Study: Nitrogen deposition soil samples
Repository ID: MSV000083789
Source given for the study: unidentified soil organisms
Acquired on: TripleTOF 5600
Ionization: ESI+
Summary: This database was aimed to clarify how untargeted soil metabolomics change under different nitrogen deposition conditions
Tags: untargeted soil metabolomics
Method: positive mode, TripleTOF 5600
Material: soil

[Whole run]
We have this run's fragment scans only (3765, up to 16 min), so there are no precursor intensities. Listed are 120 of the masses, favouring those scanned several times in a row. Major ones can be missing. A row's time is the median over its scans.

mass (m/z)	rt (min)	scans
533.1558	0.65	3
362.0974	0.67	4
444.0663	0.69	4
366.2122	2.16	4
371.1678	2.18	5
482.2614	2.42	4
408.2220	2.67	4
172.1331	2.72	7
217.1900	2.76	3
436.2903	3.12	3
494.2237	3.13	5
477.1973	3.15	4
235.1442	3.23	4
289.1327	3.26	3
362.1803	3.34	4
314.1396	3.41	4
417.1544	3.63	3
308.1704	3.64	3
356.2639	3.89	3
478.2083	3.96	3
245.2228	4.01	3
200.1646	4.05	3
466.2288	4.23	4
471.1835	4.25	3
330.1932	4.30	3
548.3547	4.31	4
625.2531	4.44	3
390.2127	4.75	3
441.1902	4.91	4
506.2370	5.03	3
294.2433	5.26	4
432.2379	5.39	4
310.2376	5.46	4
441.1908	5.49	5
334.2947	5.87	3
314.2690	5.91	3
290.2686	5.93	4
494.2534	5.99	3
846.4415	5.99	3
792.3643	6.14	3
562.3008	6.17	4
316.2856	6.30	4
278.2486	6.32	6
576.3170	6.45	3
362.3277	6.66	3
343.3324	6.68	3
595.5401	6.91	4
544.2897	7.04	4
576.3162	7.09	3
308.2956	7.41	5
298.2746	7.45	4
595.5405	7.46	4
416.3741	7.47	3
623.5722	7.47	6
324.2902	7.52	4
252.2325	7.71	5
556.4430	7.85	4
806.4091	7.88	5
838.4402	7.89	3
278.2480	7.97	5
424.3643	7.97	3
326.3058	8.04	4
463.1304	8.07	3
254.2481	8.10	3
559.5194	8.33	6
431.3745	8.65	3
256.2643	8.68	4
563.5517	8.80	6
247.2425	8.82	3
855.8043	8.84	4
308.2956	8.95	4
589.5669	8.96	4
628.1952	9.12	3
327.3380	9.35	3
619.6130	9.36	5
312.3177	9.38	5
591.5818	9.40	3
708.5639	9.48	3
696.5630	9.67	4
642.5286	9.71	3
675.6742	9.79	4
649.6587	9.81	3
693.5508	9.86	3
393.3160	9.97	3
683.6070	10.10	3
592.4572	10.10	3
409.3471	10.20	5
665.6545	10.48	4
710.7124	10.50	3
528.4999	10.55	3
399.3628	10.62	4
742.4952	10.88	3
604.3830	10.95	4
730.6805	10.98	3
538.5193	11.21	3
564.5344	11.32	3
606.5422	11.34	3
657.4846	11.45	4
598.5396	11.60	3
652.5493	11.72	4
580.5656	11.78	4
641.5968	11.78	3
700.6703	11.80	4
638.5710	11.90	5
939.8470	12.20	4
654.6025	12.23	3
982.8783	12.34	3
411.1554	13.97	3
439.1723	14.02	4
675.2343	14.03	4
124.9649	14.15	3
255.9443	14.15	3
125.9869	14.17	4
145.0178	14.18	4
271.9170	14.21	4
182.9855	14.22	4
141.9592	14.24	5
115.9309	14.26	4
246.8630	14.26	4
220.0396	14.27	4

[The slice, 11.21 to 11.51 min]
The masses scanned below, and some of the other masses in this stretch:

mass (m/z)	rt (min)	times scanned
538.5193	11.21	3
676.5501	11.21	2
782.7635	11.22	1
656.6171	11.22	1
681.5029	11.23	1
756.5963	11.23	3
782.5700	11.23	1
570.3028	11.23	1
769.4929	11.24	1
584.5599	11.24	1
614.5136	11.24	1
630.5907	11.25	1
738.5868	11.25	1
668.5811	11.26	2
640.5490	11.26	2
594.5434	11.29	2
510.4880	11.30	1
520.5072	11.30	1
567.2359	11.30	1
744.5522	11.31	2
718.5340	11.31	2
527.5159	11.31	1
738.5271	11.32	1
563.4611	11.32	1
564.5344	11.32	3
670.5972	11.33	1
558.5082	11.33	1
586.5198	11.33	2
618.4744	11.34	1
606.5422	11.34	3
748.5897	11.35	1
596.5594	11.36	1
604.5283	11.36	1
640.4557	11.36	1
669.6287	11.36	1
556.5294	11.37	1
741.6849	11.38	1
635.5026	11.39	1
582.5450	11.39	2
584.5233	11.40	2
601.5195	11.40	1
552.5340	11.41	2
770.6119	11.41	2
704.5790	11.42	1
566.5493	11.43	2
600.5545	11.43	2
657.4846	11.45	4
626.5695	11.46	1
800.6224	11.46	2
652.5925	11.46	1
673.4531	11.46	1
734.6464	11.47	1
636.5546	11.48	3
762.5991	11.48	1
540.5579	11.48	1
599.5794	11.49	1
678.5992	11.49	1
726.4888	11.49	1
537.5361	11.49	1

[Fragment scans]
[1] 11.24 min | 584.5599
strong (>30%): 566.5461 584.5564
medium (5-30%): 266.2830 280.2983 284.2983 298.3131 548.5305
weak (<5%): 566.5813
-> Mass differences fit H2O to 566.5461. Assigned product ions: 566.5461 C36H72NO3+, 298.3131 C19H40NO+, 280.2983 C19H38N+, 266.2830 C18H36N+. A weak lead: Cer 36:0;O3, C36H73NO4, [M+H]+. (p = 0.54)

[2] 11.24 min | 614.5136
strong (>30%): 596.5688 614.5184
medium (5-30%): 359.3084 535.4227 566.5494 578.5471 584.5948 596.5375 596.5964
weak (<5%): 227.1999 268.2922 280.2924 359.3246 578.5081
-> Composition C37H69NNaO4+; not identified further. This ion alone may not settle the call.

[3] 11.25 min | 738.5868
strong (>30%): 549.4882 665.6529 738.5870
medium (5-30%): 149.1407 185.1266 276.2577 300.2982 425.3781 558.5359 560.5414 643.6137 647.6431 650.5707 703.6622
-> Composition C43H80NO8+; not identified further. This ion alone may not settle the call.

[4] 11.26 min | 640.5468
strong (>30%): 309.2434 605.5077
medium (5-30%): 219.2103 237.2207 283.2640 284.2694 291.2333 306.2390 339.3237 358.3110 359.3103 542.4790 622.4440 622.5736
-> Mass differences fit H2O + NH3 to 605.5077. Likely formula C38H70O6 ([M+NH4]+, ion C38H74NO6+). This scan alone may not settle the call. (p = 0.77)

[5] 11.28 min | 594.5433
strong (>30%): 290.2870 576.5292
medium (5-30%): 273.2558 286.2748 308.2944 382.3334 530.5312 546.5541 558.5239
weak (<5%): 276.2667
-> Mass differences fit H2O to 576.5292, 2 H2O to 558.5239. Peaks explained: 558.5239 C37H68NO2+, 290.2870 C20H36N+, 286.2748 C17H36NO2+. Composition C37H72NO4+; not identified further. (p = 1.00)

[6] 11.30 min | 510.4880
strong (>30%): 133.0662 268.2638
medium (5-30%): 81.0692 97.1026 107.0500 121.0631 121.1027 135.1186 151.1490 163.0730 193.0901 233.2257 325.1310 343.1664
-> Assigned ions: 268.2638 C17H34NO+, 233.2257 C17H29+, 133.0662 C9H9O+. Likely formula C32H63NO3 ([M+H]+, ion C32H64NO3+). (p = 0.74)

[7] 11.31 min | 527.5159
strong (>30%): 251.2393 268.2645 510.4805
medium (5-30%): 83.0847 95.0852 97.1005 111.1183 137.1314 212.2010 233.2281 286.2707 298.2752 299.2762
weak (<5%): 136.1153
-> Comes out with scan 6, and together they fit one molecule, C32H63NO3, as [M+H]+ there and [M+NH4]+ here. So this ion is probably C32H67N2O3+.

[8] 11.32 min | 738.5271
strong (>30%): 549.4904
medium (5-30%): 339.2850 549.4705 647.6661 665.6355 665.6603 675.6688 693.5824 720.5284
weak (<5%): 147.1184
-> Assigned product ions: 549.4904 C35H65O4+, 147.1184 C11H15+. [M+NH4]+ of PG 32:1, C38H73O10P (rule-based lipid annotation). Only the total of carbons and double bonds is known.

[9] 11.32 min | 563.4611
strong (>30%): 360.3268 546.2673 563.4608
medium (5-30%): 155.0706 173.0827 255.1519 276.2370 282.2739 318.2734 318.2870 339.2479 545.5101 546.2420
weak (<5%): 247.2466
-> Composition C33H64NaO5+; not identified further. This ion alone may not settle the call.

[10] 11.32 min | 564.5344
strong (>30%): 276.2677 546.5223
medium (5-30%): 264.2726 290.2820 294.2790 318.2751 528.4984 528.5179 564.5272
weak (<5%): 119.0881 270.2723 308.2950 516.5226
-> Assigned ions: 546.5223 C36H68NO2+, 528.5179 C36H66NO+, 308.2950 C20H38NO+, 294.2790 C19H36NO+, 290.2820 C20H36N+, 276.2677 C19H34N+. Composition C36H70NO3+; not identified further. (p = 1.00) Likely class: Sphingolipids.

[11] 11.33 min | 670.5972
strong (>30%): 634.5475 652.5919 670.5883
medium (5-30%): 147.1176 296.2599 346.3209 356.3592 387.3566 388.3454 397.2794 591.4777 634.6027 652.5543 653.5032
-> Fragment formulas: 652.5919 C40H78NO5+, 388.3454 C22H46NO4+. Best ion formula, uncertain: C40H80NO6+. (p = 0.79)

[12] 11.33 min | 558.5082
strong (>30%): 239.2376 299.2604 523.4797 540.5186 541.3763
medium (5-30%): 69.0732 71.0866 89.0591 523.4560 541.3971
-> Assigned ions: 299.2604 C18H35O3+, 239.2376 C16H31O+. diacylglycerol; DG 15:0_15:0; C33H64O5; [M+NH4]+.

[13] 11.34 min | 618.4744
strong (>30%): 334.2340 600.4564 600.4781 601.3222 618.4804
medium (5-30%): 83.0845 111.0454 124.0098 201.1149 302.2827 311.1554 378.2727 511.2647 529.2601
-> Best ion formula, uncertain: C34H68NO6S+. This scan alone may not settle the call.

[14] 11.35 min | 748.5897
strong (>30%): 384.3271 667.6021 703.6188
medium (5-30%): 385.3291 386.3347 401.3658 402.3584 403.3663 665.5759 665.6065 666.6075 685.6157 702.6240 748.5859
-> Fragments: 666.6075 C41H80NO5+, 384.3271 C26H42NO+. Best ion formula, uncertain: C41H83NO8P+.

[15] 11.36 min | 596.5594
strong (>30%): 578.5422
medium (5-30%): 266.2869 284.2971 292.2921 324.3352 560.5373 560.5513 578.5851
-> Composition C37H74NO4+; not identified further. This scan alone may not settle the call.

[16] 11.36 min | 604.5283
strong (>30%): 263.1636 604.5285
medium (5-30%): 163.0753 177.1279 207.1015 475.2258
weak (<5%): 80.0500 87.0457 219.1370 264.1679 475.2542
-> Composition C36H71NNaO4+; not identified further. This ion alone may not settle the call.

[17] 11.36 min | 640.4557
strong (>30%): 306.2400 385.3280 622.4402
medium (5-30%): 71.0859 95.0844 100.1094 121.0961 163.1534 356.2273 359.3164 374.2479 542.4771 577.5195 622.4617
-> Best ion formula, uncertain: C34H67NNaO6S+. This ion alone may not settle the call.

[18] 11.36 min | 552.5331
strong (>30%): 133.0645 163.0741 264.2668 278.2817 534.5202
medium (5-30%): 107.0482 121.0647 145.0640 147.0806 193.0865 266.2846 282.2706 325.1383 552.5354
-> Mass differences fit H2O to 534.5202. Fragment formulas: 534.5202 C35H68NO2+, 264.2668 C18H34N+, 133.0645 C9H9O+, 107.0482 C7H7O+. Composition C35H70NO3+; not identified further. (p = 1.00)

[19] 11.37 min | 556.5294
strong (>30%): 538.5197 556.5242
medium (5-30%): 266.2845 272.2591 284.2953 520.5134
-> Mass differences fit H2O to 538.5197. Assigned product ions: 538.5197 C34H68NO3+, 520.5134 C34H66NO2+, 284.2953 C18H38NO+, 266.2845 C18H36N+. Likely the lipid Cer 34:0;O3 (C34H69NO4, [M+H]+). (p = 0.87)

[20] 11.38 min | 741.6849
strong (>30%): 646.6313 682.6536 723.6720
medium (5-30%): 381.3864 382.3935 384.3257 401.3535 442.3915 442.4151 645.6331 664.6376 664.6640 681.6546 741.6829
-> Mass differences fit H2O to 723.6720. Tentative formulas, best first: C48H89N2O3+, score 0.20. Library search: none.

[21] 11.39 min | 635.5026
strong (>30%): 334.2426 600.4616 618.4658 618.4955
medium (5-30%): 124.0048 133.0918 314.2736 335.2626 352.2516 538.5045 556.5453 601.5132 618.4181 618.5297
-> Mass differences fit H2S to 601.5132, H2O + NH3 to 600.4616. Tentative formulas, best first: C34H71N2O6S+, score 0.09. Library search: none.

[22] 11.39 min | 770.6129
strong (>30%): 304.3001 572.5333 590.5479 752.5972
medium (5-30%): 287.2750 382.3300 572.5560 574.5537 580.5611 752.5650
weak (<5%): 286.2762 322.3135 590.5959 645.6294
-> Mass differences fit C6H12O6 to 590.5479. Fragment formulas: 590.5479 C38H72NO3+, 574.5537 C38H72NO2+, 382.3300 C23H44NO3+, 322.3135 C21H40NO+, 304.3001 C21H38N+, 287.2750 C21H35+. Composition C44H84NO9+; not identified further. (p = 1.00) Likely class: Sphingolipids.

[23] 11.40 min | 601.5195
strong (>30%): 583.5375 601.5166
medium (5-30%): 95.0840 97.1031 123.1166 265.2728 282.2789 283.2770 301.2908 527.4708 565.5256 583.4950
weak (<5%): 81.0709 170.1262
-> Composition C37H70NaO4+; not identified further. This ion alone may not settle the call.

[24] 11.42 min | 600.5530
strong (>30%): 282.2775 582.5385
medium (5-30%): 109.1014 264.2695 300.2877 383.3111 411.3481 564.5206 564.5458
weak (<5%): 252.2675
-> Mass differences fit H2O to 582.5385. Assigned product ions: 300.2877 C18H38NO2+, 282.2775 C18H36NO+, 264.2695 C18H34N+, 252.2675 C17H34N+, 109.1014 C8H13+. Composition C36H74NO5+; not identified further.

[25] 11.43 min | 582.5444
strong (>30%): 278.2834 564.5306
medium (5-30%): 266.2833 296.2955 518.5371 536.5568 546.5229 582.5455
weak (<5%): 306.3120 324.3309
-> Assigned ions: 564.5306 C36H70NO3+, 546.5229 C36H68NO2+, 278.2834 C19H36N+, 266.2833 C18H36N+. Composition C36H72NO4+; not identified further. (p = 1.00)

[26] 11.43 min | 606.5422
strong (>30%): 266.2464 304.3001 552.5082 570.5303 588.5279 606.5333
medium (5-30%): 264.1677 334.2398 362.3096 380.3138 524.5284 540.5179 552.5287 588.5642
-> Mass differences fit H2O to 588.5279, 3 H2O to 552.5082. Fragment formulas: 570.5303 C38H68NO2+, 304.3001 C21H38N+. Composition C38H72NO4+; not identified further. (p = 0.94)

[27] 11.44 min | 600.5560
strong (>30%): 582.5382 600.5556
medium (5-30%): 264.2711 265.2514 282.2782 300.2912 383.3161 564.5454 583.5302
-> Best ion formula, uncertain: C36H74NO5+. This ion alone may not settle the call.

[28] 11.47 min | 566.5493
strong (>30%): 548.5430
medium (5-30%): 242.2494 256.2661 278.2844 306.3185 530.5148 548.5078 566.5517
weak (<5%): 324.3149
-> Assigned product ions: 548.5430 C36H70NO2+, 306.3185 C21H40N+, 278.2844 C19H36N+. Likely formula C36H71NO3 ([M+H]+, ion C36H72NO3+). (p = 0.97) Likely class: Sphingolipids.

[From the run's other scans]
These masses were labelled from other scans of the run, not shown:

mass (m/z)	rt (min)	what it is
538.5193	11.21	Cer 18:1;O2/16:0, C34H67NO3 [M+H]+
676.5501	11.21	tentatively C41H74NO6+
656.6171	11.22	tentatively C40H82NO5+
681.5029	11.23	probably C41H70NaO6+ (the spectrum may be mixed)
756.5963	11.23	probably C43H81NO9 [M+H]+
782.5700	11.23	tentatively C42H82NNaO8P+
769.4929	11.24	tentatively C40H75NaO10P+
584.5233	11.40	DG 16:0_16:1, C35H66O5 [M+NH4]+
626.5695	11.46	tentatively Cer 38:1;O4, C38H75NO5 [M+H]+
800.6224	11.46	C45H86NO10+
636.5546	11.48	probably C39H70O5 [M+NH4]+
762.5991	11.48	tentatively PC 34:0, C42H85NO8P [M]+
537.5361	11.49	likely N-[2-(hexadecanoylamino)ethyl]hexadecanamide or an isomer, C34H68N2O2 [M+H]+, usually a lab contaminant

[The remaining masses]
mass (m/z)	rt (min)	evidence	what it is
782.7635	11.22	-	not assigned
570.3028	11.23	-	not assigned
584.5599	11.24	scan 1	tentatively Cer 36:0;O3, C36H73NO4 [M+H]+
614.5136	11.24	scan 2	probably C37H69NNaO4+
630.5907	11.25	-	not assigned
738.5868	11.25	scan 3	probably C43H80NO8+
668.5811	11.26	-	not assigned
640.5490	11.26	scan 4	probably C38H70O6 [M+NH4]+
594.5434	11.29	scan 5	C37H72NO4+
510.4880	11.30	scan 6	probably C32H63NO3 [M+H]+
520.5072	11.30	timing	probably [M+H-2H2O]+ of the molecule that gives 556.5294 (likely Cer 34:0;O3)
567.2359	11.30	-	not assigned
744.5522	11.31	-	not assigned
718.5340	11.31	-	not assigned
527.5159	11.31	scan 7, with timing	probably [M+NH4]+ of the molecule that gives 510.4880 (C32H63NO3)
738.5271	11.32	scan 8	PG 32:1 or its isomer BMP, C38H73O10P [M+NH4]+
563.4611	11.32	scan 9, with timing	probably [M+Na]+ of the molecule that gives 558.5082 (DG 15:0_15:0)
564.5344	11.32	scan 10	C36H70NO3+
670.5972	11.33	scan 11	tentatively C40H80NO6+
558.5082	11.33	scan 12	DG 15:0_15:0, C33H64O5 [M+NH4]+
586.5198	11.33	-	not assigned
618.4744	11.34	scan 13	tentatively C34H68NO6S+
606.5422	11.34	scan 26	C38H72NO4+
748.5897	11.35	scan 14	tentatively C41H83NO8P+
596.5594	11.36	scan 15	probably C37H74NO4+
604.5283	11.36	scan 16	probably C36H71NNaO4+
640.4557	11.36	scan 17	tentatively C34H67NNaO6S+
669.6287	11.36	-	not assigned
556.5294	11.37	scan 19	likely Cer 34:0;O3, C34H69NO4 [M+H]+
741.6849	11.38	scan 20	not assigned
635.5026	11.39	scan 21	not assigned
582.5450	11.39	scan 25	C36H72NO4+
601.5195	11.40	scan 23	probably C37H70NaO4+
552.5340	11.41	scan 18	C35H70NO3+
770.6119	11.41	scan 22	C44H84NO9+
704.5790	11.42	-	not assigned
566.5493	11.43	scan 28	probably C36H71NO3 [M+H]+
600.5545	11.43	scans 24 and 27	probably C36H74NO5+
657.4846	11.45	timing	probably [M+K]+ of the molecule that gives 636.5546 (C39H70O5)
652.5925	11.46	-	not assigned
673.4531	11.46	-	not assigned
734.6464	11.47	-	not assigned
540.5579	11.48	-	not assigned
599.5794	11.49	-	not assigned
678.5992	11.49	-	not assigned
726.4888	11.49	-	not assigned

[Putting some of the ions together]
- At 11.30 min, 2 masses probably come from one molecule, C32H63NO3: 510.4880 [M+H]+ and 527.5159 [M+NH4]+.
- At 11.33 min, 2 masses probably come from one molecule, DG 15:0_15:0 (C33H64O5): 558.5082 [M+NH4]+ and 563.4611 [M+Na]+.
- At 11.37 min, 2 masses probably come from one molecule, likely Cer 34:0;O3 (C34H69NO4): 556.5294 [M+H]+ and 520.5072 [M+H-2H2O]+.
- At 11.48 min, 2 masses probably come from one molecule, C39H70O5: 636.5546 [M+NH4]+ and 657.4846 [M+K]+.